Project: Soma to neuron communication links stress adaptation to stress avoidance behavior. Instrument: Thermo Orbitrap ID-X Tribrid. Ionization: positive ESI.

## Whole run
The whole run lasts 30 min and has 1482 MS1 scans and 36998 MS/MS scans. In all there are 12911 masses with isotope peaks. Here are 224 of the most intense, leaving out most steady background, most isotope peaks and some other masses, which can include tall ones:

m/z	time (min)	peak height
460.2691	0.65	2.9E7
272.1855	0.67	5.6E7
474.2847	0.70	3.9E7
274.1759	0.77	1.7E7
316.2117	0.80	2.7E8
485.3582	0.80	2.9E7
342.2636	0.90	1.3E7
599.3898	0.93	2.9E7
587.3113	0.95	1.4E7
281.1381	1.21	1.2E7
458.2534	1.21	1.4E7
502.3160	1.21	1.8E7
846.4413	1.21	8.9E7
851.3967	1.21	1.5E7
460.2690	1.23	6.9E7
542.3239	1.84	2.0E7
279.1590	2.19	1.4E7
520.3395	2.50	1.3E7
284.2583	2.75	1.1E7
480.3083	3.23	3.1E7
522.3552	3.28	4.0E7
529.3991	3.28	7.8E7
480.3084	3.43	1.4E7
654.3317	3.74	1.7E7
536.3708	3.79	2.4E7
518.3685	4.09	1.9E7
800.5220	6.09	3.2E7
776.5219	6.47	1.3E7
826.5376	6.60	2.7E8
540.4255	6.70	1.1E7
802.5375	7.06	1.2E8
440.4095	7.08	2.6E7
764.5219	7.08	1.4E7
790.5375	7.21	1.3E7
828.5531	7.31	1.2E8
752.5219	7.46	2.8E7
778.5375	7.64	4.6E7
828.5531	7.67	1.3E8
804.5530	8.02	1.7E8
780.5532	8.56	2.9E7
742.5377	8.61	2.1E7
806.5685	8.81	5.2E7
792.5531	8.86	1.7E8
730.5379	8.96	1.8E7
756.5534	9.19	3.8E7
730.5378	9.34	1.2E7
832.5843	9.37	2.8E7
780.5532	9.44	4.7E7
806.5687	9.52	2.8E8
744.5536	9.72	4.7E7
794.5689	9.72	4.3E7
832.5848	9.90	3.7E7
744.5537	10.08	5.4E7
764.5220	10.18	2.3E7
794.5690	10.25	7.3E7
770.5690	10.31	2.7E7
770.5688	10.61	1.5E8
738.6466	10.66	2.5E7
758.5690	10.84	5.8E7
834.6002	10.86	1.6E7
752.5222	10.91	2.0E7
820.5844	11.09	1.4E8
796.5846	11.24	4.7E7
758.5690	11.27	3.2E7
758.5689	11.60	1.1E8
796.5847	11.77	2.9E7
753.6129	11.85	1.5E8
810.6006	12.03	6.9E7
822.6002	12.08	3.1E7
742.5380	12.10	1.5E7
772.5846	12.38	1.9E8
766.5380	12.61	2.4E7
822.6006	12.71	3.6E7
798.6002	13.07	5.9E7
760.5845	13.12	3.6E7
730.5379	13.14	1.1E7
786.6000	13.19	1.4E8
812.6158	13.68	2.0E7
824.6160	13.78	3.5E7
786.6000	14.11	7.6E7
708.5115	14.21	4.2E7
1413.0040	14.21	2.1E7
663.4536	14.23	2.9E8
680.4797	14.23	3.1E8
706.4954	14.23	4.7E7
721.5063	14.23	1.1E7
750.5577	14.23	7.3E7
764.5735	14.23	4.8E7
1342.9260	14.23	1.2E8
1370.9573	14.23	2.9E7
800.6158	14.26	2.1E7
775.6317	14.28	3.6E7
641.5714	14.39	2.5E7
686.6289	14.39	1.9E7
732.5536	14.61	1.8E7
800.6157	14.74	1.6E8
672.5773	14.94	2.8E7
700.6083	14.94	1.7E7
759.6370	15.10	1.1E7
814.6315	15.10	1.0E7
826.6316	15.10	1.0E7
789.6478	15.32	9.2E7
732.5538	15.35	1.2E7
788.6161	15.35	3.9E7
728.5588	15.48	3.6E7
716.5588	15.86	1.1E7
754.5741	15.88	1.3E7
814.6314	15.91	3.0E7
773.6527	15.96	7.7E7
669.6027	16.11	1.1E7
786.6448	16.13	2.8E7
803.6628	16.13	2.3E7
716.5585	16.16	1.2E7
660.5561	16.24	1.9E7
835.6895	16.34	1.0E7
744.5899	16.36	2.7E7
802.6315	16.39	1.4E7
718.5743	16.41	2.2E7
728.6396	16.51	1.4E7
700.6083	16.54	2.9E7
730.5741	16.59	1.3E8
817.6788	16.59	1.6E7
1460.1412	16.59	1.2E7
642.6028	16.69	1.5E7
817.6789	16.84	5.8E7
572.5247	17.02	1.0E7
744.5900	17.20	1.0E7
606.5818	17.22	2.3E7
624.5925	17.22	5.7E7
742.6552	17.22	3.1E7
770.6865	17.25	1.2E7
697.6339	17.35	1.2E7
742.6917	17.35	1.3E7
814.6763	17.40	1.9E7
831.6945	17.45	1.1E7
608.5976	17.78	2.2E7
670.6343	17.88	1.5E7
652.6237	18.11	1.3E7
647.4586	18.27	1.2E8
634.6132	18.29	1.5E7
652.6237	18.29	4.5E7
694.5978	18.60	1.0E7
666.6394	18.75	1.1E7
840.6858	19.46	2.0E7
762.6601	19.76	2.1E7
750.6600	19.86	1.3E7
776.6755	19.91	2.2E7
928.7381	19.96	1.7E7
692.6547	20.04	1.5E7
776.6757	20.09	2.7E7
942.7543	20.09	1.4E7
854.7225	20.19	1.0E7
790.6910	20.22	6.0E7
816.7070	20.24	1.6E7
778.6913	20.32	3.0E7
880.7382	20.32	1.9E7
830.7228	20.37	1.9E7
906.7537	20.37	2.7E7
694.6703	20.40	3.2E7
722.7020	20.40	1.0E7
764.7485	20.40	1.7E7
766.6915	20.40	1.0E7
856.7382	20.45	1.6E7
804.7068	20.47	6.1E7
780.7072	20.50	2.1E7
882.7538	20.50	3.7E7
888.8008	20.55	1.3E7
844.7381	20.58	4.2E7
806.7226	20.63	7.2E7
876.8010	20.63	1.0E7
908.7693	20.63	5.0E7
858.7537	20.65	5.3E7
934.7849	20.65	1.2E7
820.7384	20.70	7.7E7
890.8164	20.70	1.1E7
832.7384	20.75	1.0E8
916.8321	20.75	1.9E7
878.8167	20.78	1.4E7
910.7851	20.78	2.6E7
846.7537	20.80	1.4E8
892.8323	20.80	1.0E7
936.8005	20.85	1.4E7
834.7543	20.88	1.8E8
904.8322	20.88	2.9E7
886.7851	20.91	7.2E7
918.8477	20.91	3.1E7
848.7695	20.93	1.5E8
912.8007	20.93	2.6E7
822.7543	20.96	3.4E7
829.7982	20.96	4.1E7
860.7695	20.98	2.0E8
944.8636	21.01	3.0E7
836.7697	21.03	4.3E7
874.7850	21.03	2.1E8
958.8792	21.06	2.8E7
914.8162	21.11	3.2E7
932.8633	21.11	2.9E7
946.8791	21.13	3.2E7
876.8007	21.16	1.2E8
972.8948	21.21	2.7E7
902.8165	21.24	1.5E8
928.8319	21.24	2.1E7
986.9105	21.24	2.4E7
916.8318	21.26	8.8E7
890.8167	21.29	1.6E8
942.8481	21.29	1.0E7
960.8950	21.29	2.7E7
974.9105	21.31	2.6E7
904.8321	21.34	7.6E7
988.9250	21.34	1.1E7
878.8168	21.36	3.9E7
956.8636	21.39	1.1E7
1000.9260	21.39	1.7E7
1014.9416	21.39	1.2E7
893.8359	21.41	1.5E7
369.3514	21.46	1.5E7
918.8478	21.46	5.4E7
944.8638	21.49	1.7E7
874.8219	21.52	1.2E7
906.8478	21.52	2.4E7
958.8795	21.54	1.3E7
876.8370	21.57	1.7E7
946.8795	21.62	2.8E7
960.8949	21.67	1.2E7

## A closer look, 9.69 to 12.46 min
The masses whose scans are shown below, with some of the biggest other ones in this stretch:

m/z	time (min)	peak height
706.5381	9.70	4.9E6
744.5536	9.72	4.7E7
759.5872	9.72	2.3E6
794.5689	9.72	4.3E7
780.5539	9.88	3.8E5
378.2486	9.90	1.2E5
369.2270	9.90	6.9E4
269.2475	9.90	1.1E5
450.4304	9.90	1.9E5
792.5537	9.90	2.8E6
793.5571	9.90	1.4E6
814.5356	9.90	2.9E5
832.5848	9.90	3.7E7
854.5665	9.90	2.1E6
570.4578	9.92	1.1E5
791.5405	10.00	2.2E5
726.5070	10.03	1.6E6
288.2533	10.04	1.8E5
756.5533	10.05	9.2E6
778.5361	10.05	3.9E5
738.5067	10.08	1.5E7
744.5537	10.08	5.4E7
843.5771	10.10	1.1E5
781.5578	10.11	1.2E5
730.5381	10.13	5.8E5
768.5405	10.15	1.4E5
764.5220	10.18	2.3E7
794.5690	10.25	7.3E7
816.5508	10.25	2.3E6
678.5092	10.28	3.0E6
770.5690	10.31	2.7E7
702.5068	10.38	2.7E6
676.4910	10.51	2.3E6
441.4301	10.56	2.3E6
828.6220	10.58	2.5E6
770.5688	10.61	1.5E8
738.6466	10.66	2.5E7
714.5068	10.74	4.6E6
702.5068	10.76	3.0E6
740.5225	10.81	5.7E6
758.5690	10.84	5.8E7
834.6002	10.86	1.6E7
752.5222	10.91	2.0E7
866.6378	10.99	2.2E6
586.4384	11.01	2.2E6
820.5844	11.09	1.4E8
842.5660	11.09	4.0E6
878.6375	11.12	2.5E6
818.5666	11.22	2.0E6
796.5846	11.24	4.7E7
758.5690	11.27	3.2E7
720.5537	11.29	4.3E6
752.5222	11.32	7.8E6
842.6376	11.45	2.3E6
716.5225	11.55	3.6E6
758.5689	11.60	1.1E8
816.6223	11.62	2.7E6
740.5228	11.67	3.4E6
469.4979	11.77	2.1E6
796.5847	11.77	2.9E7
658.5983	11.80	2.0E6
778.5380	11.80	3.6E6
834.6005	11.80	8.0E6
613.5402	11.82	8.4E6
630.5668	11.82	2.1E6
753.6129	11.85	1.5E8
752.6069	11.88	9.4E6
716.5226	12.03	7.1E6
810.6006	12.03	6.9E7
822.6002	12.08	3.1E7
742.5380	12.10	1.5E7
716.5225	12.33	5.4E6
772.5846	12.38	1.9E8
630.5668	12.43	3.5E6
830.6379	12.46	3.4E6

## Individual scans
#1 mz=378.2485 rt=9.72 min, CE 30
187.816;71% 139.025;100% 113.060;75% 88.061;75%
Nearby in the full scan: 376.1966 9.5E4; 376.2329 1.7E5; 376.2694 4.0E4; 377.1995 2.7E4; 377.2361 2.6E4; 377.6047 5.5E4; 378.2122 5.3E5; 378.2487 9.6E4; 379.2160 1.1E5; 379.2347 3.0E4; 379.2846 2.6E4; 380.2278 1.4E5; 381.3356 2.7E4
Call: Ion formula C18H36NO7+; adduct and structure open. A better scan would help confirm this. The spectrum may be mixed.

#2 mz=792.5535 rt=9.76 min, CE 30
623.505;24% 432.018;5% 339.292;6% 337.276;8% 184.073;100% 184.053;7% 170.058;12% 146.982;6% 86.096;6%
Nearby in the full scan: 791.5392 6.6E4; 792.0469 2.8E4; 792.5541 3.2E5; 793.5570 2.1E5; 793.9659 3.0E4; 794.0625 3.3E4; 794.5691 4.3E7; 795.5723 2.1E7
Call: C45H79NO8P+; most likely C45H78NO8P as [M+H]+. No structure assigned.
Assigned peaks:
- 86.096 = C5H12N+
- 170.058 = C4H13NO4P+
- 184.073 = C5H15NO4P+
- 623.505 = C44H65NO+•
Possible structures for C45H78NO8P [M+H]+ (probability):
- PE-NMe2(18:2(9Z,12Z)/20:4(5Z,8Z,11Z,14Z)), CCCCCC=CCC=CCC=CCC=CCCCC(=O)OC(COC(=O)CCCCCCCC=CCC=CCCCCC)COP(=O)(O)OCCN(C)C: 25%
- PE-NMe2(20:4(5Z,8Z,11Z,14Z)/18:2(9Z,12Z)), CCCCCC=CCC=CCC=CCC=CCCCC(=O)OCC(COP(=O)(O)OCCN(C)C)OC(=O)CCCCCCCC=CCC=CCCCCC: 23%
- not listed: 52%

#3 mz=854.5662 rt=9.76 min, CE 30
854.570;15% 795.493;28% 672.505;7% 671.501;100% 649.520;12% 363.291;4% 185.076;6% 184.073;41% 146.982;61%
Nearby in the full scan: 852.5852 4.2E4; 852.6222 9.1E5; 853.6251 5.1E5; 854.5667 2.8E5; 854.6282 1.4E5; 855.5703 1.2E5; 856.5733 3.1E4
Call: C48H82NNaO8P+; most likely C48H82NO8P as [M+Na]+. No structure assigned.
Assigned peaks:
- 146.982 = C2H5NaO4P+
- 795.493 = C45H73NaO8P+ (C3H9N lost)
- 854.570 = C48H82NNaO8P+ precursor

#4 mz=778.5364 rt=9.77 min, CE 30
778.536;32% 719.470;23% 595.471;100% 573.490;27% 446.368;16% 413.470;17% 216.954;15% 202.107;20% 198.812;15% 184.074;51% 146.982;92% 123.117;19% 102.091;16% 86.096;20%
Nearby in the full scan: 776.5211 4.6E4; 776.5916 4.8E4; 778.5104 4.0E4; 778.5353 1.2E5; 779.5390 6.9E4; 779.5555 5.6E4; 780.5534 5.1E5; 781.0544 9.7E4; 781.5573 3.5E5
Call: Ion formula probably C42H78NNaO8P+.
Assigned peaks:
- 86.096 = C5H12N+
- 102.091 = C5H12NO+
- 123.117 = C9H15+
- 146.982 = C2H5NaO4P+
- 202.107 = C9H16NO4+
- 573.490 = C40H63NO+•
- 595.471 = C39H63O4+
- 778.536 = C42H78NNaO8P+ precursor

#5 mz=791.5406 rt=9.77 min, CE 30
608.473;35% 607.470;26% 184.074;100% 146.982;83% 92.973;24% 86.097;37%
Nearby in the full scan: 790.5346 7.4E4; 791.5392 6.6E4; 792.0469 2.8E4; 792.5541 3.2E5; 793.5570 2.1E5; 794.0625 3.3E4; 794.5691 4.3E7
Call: A weak lead: PE 40:7, C45H76NO8P, [M+H]+. What was isolated is the M+1 isotope of that ion.

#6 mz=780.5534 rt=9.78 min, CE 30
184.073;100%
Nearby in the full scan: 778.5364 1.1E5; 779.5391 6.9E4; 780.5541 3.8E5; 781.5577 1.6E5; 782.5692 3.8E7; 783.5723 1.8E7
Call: C44H79NO8P+; most likely C44H78NO8P as [M+H]+. No structure assigned. Likely class: Glycerophospholipids.
Assigned peaks:
- 184.073 = C5H15NO4P+

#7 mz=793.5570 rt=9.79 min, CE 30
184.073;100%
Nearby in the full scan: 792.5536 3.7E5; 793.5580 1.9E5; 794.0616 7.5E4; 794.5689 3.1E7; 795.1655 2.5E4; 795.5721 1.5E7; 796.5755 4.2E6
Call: [M+H]+ of C45H78NO8P; a weak lead is PE-NMe2(20:5(5Z,8Z,11Z,14Z,17Z)/18:1(11Z)), CCC=CCC=CCC=CCC=CCC=CCCCC(=O)OCC(COP(=O)(O)OCCN(C)C)OC(=O)CCCCCCCCCC=CCCCCCC or something close to it. What was isolated is the M+1 isotope of that ion.

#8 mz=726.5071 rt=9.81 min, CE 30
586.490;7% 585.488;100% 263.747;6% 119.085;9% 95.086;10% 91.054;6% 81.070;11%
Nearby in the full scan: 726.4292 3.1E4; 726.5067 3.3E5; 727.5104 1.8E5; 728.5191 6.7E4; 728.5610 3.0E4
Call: [M+H]+ of PE 35:4, C40H72NO8P (rule-based lipid annotation).
Assigned peaks:
- 81.070 = C6H9+
- 91.054 = C7H7+
- 95.086 = C7H11+
- 119.085 = C9H11+
- 585.488 = C38H65O4+ (C2H8NO4P lost)

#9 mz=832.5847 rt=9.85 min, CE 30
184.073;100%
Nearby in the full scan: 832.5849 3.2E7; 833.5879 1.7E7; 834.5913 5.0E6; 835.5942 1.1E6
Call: Appears at about the same time as scan 3, and together they fit one molecule, C48H82NO8P, as [M+Na]+ there and [M+H]+ here. That would make the ion C48H83NO8P+.
Assigned peaks:
- 184.073 = C5H15NO4P+

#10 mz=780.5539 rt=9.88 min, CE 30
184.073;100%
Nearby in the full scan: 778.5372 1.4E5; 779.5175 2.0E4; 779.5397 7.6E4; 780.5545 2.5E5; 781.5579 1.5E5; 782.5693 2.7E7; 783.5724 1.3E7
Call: C44H79NO8P+; most likely C44H78NO8P as [M+H]+. No structure assigned.
Assigned peaks:
- 184.073 = C5H15NO4P+

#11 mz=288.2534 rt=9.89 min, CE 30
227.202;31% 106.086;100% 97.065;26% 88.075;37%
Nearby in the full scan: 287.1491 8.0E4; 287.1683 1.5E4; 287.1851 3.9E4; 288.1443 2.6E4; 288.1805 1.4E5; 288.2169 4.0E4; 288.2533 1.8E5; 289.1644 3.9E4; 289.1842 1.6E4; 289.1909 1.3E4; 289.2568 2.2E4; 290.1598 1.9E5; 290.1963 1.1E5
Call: [M+H]+ of C16H33NO3: Lauryl diethanolamide, CCCCCCCCCCCC(=O)N(CCO)CCO, or an isomer much like it.
Assigned peaks:
- 88.075 = C4H10NO+
- 97.065 = C6H9O+
- 106.086 = C4H12NO2+ (C12H22O lost)
Possible structures for C16H33NO3 [M+H]+ (probability):
- Lauryl diethanolamide, CCCCCCCCCCCC(=O)N(CCO)CCO: 16%
- not listed: 84%

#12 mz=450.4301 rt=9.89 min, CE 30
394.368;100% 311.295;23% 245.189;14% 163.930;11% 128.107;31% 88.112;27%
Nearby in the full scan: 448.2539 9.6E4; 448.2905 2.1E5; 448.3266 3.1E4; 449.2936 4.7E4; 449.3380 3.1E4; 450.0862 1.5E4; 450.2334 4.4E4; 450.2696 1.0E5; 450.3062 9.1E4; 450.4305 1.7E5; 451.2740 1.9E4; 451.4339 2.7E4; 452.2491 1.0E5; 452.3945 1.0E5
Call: Low-mass fragments fit 128.107 C7H14NO+, 88.112 C5H14N+. The spectrum may be mixed.

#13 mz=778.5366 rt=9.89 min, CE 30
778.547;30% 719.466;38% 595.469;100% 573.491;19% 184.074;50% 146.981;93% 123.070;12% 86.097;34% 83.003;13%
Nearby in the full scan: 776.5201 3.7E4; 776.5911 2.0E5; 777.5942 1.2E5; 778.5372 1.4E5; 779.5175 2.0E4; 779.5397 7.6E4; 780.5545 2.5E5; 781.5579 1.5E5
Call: C42H78NNaO8P+; most likely C42H78NO8P as [M+Na]+. No structure assigned.
Assigned peaks:
- 86.097 = C5H12N+
- 146.981 = C2H5NaO4P+
- 573.491 = C40H63NO+•

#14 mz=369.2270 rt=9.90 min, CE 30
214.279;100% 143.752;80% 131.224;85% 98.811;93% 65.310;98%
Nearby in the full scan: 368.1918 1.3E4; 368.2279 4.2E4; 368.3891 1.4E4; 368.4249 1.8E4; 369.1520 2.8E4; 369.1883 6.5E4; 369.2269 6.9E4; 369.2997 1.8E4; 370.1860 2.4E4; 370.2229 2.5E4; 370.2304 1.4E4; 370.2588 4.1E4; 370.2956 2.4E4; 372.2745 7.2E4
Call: Ion formula probably C20H33O6+. Another ion of the same compound would help confirm this. Some main peaks are unassigned, so the spectrum may be mixed. The spectrum may be mixed.

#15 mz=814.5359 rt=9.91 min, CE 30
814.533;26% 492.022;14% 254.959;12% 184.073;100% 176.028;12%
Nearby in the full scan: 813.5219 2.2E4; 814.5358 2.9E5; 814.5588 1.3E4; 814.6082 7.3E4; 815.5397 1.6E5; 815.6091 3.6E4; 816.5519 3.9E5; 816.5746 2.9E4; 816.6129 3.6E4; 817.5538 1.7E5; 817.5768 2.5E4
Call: Ion formula C45H78NNaO8P+; adduct and structure open. Likely class: Glycerophospholipids. Another ion of the same compound would help confirm this.

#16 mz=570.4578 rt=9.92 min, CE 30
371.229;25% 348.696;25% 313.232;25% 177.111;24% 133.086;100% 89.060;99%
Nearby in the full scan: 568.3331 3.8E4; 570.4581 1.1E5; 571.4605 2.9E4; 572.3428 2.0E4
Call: C29H64NO9+; most likely C29H60O9 as [M+NH4]+. No structure assigned.
Assigned peaks:
- 89.060 = C4H9O2+
- 133.086 = C6H13O3+
- 177.111 = C8H17O4+
Possible structures for C29H60O9 [M+NH4]+ (probability):
- CCCCCCCCCCCC(C)OCCOCCOCCOCCOCCOCCOCCOCCO: 26%
- CCCCCCCCCCCCCOCCOCCOCCOCCOCCOCCOCCOCCO: 14%
- CCCCCCCCCCC(CC)OCCOCCOCCOCCOCCOCCOCCOCCO (in silico): 4%
- CCCCCCC(CCCCCC)OCCOCCOCCOCCOCCOCCOCCOCCO (in silico): 3%
- not listed: 53%

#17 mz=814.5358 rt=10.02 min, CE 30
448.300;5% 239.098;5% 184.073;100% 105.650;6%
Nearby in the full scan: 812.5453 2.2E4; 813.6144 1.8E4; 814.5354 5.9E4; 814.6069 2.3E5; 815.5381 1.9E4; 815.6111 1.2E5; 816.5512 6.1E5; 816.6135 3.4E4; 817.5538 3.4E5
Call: Ion formula C45H78NNaO8P+; adduct and structure open. Another ion of the same compound would help confirm this. The spectrum may be mixed.

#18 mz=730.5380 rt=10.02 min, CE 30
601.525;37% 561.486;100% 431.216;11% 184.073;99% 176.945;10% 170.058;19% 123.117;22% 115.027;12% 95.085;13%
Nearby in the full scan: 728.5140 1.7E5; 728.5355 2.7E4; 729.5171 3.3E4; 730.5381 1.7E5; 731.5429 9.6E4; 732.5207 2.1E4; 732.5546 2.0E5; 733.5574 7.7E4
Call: Fragments are those of a phosphatidylcholine. Mass fits PC 32:2, C40H76NO8P, as [M+H]+.
Assigned peaks:
- 95.085 = C7H11+
- 123.117 = C9H15+
- 170.058 = C4H13NO4P+
- 176.945 = C3NO6P+•
- 184.073 = C5H15NO4P+
- 561.486 = C36H65O4+ (C4H12NO4P lost)

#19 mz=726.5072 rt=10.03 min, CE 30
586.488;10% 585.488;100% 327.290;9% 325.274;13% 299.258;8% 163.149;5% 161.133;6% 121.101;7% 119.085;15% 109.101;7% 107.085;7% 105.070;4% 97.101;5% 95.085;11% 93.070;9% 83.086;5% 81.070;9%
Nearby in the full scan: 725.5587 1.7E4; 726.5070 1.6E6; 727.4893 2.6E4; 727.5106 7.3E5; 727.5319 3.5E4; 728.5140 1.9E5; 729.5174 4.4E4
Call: phosphatidylethanolamine; PE 35:4; C40H72NO8P; [M+H]+. Only the total of carbons and double bonds is known.
Assigned peaks:
- 81.070 = C6H9+
- 83.086 = C6H11+
- 93.070 = C7H9+
- 95.085 = C7H11+
- 97.101 = C7H13+
- 105.070 = C8H9+
- 107.085 = C8H11+
- 109.101 = C8H13+
- 119.085 = C9H11+
- 121.101 = C9H13+
- 161.133 = C12H17+
- 163.149 = C12H19+
- 299.258 = C18H35O3+
- 325.274 = C20H37O3+
- 585.488 = C38H65O4+ (C2H8NO4P lost)

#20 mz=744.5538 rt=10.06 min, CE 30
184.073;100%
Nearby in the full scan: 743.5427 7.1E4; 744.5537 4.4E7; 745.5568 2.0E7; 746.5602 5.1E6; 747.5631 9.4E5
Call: C41H79NO8P+; most likely C41H78NO8P as [M+H]+. No structure assigned.
Assigned peaks:
- 184.073 = C5H15NO4P+

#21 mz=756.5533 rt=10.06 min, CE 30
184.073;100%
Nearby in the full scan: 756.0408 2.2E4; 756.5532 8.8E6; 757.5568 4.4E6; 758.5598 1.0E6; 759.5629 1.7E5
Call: C42H79NO8P+; most likely C42H78NO8P as [M+H]+. No structure assigned.
Assigned peaks:
- 184.073 = C5H15NO4P+

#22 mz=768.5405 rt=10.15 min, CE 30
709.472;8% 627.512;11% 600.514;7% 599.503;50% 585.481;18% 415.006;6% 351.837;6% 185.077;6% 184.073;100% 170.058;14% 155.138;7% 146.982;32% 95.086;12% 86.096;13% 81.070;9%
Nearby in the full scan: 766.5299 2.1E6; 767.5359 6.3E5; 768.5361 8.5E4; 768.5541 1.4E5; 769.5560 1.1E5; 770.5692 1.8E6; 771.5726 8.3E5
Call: Low-mass fragments fit 95.086 C7H11+, 86.096 C5H12N+, 81.070 C6H9+. The spectrum may be mixed.

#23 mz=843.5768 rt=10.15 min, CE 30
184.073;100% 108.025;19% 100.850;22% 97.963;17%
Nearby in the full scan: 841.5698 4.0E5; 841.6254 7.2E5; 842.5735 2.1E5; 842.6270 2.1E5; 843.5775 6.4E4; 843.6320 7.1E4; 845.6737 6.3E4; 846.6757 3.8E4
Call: Ion formula probably C45H82N2O10P+. The spectrum may be mixed.

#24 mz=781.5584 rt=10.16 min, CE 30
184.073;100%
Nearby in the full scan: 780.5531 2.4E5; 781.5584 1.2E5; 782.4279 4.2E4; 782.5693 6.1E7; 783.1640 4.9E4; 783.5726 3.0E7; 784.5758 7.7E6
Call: Likely the lipid PC 36:5 (C44H78NO8P, [M+H]+). What was isolated is the M+1 isotope of that ion.

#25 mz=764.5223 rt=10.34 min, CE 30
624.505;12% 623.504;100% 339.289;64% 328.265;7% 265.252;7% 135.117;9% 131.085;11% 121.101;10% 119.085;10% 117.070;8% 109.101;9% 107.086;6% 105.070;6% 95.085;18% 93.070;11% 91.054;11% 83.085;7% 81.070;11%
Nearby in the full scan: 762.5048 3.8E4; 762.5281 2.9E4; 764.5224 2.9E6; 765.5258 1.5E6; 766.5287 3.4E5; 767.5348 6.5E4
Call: Lipid: PE 38:6 (C43H74NO8P, [M+H]+).
Assigned peaks:
- 81.070 = C6H9+
- 83.085 = C6H11+
- 91.054 = C7H7+
- 93.070 = C7H9+
- 95.085 = C7H11+
- 105.070 = C8H9+
- 107.086 = C8H11+
- 109.101 = C8H13+
- 117.070 = C9H9+
- 119.085 = C9H11+
- 121.101 = C9H13+
- 131.085 = C10H11+
- 135.117 = C10H15+
- 265.252 = C18H33O+
- 339.289 = C21H39O3+
- 623.504 = C41H67O4+ (C2H8NO4P lost)

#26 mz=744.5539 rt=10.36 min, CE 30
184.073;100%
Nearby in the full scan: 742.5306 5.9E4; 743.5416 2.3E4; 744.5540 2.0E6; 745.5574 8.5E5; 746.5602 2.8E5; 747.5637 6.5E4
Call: C41H79NO8P+; most likely C41H78NO8P as [M+H]+. No structure assigned. Likely class: Glycerophospholipids.
Assigned peaks:
- 184.073 = C5H15NO4P+

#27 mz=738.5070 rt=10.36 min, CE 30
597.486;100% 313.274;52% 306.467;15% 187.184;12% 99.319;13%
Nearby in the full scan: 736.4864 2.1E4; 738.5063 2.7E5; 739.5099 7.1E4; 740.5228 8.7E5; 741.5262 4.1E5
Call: Ion formula probably C41H73NO8P+.
Assigned peaks:
- 313.274 = C19H37O3+
- 597.486 = C39H65O4+ (C2H8NO4P lost)

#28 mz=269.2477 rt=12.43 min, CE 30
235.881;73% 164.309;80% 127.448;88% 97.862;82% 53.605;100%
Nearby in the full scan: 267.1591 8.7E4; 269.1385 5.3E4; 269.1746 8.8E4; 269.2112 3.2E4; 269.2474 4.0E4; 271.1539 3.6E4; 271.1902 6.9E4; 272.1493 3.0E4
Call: Ion formula probably C17H33O2+. A better scan would help confirm this. Some main peaks are unassigned, so the spectrum may be mixed. The spectrum may be mixed.

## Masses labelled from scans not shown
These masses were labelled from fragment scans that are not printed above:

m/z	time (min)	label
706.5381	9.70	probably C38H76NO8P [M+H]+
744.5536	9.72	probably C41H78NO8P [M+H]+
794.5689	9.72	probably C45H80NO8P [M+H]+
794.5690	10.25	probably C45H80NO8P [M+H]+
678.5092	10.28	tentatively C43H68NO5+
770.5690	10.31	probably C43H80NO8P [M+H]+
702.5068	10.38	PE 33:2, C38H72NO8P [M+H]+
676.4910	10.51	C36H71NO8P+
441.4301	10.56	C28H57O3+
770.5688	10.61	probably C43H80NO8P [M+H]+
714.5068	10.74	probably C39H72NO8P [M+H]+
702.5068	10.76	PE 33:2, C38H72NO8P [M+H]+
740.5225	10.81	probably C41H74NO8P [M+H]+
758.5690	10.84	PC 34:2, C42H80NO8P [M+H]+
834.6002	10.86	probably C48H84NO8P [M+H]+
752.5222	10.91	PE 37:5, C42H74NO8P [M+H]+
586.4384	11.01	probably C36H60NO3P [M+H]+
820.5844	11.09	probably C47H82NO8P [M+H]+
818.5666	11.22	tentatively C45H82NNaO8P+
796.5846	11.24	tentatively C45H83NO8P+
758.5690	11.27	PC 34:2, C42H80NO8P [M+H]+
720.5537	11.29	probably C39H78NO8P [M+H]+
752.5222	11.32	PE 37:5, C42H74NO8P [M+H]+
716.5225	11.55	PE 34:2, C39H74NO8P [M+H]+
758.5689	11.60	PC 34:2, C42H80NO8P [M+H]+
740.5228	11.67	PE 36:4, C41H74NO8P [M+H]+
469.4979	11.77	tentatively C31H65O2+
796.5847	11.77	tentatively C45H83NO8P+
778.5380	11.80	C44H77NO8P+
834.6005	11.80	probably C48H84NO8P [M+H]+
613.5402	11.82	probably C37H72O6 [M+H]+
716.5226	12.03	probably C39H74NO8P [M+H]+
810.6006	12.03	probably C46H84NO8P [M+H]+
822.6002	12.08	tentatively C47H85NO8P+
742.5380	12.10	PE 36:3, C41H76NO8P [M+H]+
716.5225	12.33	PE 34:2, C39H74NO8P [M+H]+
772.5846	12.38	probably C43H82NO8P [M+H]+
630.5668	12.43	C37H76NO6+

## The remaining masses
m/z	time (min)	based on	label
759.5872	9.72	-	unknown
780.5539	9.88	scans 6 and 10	probably C44H78NO8P [M+H]+
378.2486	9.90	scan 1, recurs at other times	probably C18H36NO7+ (the spectrum may be mixed) (perhaps background, or a peak's tail)
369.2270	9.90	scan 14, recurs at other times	tentatively C20H33O6+ (the spectrum may be mixed) (perhaps background, or a peak's tail)
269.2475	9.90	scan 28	tentatively C17H33O2+ (the spectrum may be mixed)
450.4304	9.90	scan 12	unknown
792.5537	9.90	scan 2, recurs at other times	probably C45H78NO8P [M+H]+ (perhaps background, or a peak's tail)
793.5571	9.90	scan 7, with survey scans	probably an isotope peak of 792.5537
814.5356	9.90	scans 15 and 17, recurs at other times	probably C45H78NNaO8P+ (perhaps background, or a peak's tail)
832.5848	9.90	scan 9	probably C48H82NO8P [M+H]+
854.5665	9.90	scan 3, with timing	probably [M+Na]+ of the molecule that gives 832.5848 (C48H82NO8P)
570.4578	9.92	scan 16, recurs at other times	probably C29H60O9 [M+NH4]+ (perhaps background, or a peak's tail)
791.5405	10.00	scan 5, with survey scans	probably an isotope peak of 790.5380
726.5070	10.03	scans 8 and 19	PE 35:4, C40H72NO8P [M+H]+
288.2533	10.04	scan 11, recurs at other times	Lauryl diethanolamide or an isomer, C16H33NO3 [M+H]+, usually a lab contaminant (perhaps background, or a peak's tail)
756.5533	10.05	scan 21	probably C42H78NO8P [M+H]+
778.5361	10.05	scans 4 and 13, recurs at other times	probably C42H78NO8P [M+Na]+ (perhaps background, or a peak's tail)
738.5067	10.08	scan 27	tentatively C41H73NO8P+
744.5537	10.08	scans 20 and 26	probably C41H78NO8P [M+H]+
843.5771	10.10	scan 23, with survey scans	probably an isotope peak of 841.5696
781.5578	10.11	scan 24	perhaps an isotope peak of C44H79NO8P+
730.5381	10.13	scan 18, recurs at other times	PC 32:2, C40H76NO8P [M+H]+ (perhaps background, or a peak's tail)
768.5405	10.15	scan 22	unknown
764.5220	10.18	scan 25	PE 38:6, C43H74NO8P [M+H]+
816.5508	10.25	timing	probably [M+Na]+ of the molecule that gives 794.5690 (C45H80NO8P)
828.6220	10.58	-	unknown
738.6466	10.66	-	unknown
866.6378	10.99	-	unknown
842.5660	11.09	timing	probably [M+Na]+ of the molecule that gives 820.5844 (C47H82NO8P)
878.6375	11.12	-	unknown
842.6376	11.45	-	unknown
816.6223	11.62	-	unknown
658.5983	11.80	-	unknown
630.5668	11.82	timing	probably [M+NH4]+ of the molecule that gives 613.5402 (C37H72O6)
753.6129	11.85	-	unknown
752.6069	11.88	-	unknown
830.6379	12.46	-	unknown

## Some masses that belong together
- At 9.90 min, 2 masses probably come from one molecule, C48H82NO8P: 832.5848 [M+H]+ and 854.5665 [M+Na]+.
- At 10.25 min, 2 masses probably come from one molecule, C45H80NO8P: 794.5690 [M+H]+ and 816.5508 [M+Na]+.
- At 11.09 min, 2 masses probably come from one molecule, C47H82NO8P: 820.5844 [M+H]+ and 842.5660 [M+Na]+.
- At 11.82 min, 2 masses probably come from one molecule, C37H72O6: 613.5402 [M+H]+ and 630.5668 [M+NH4]+.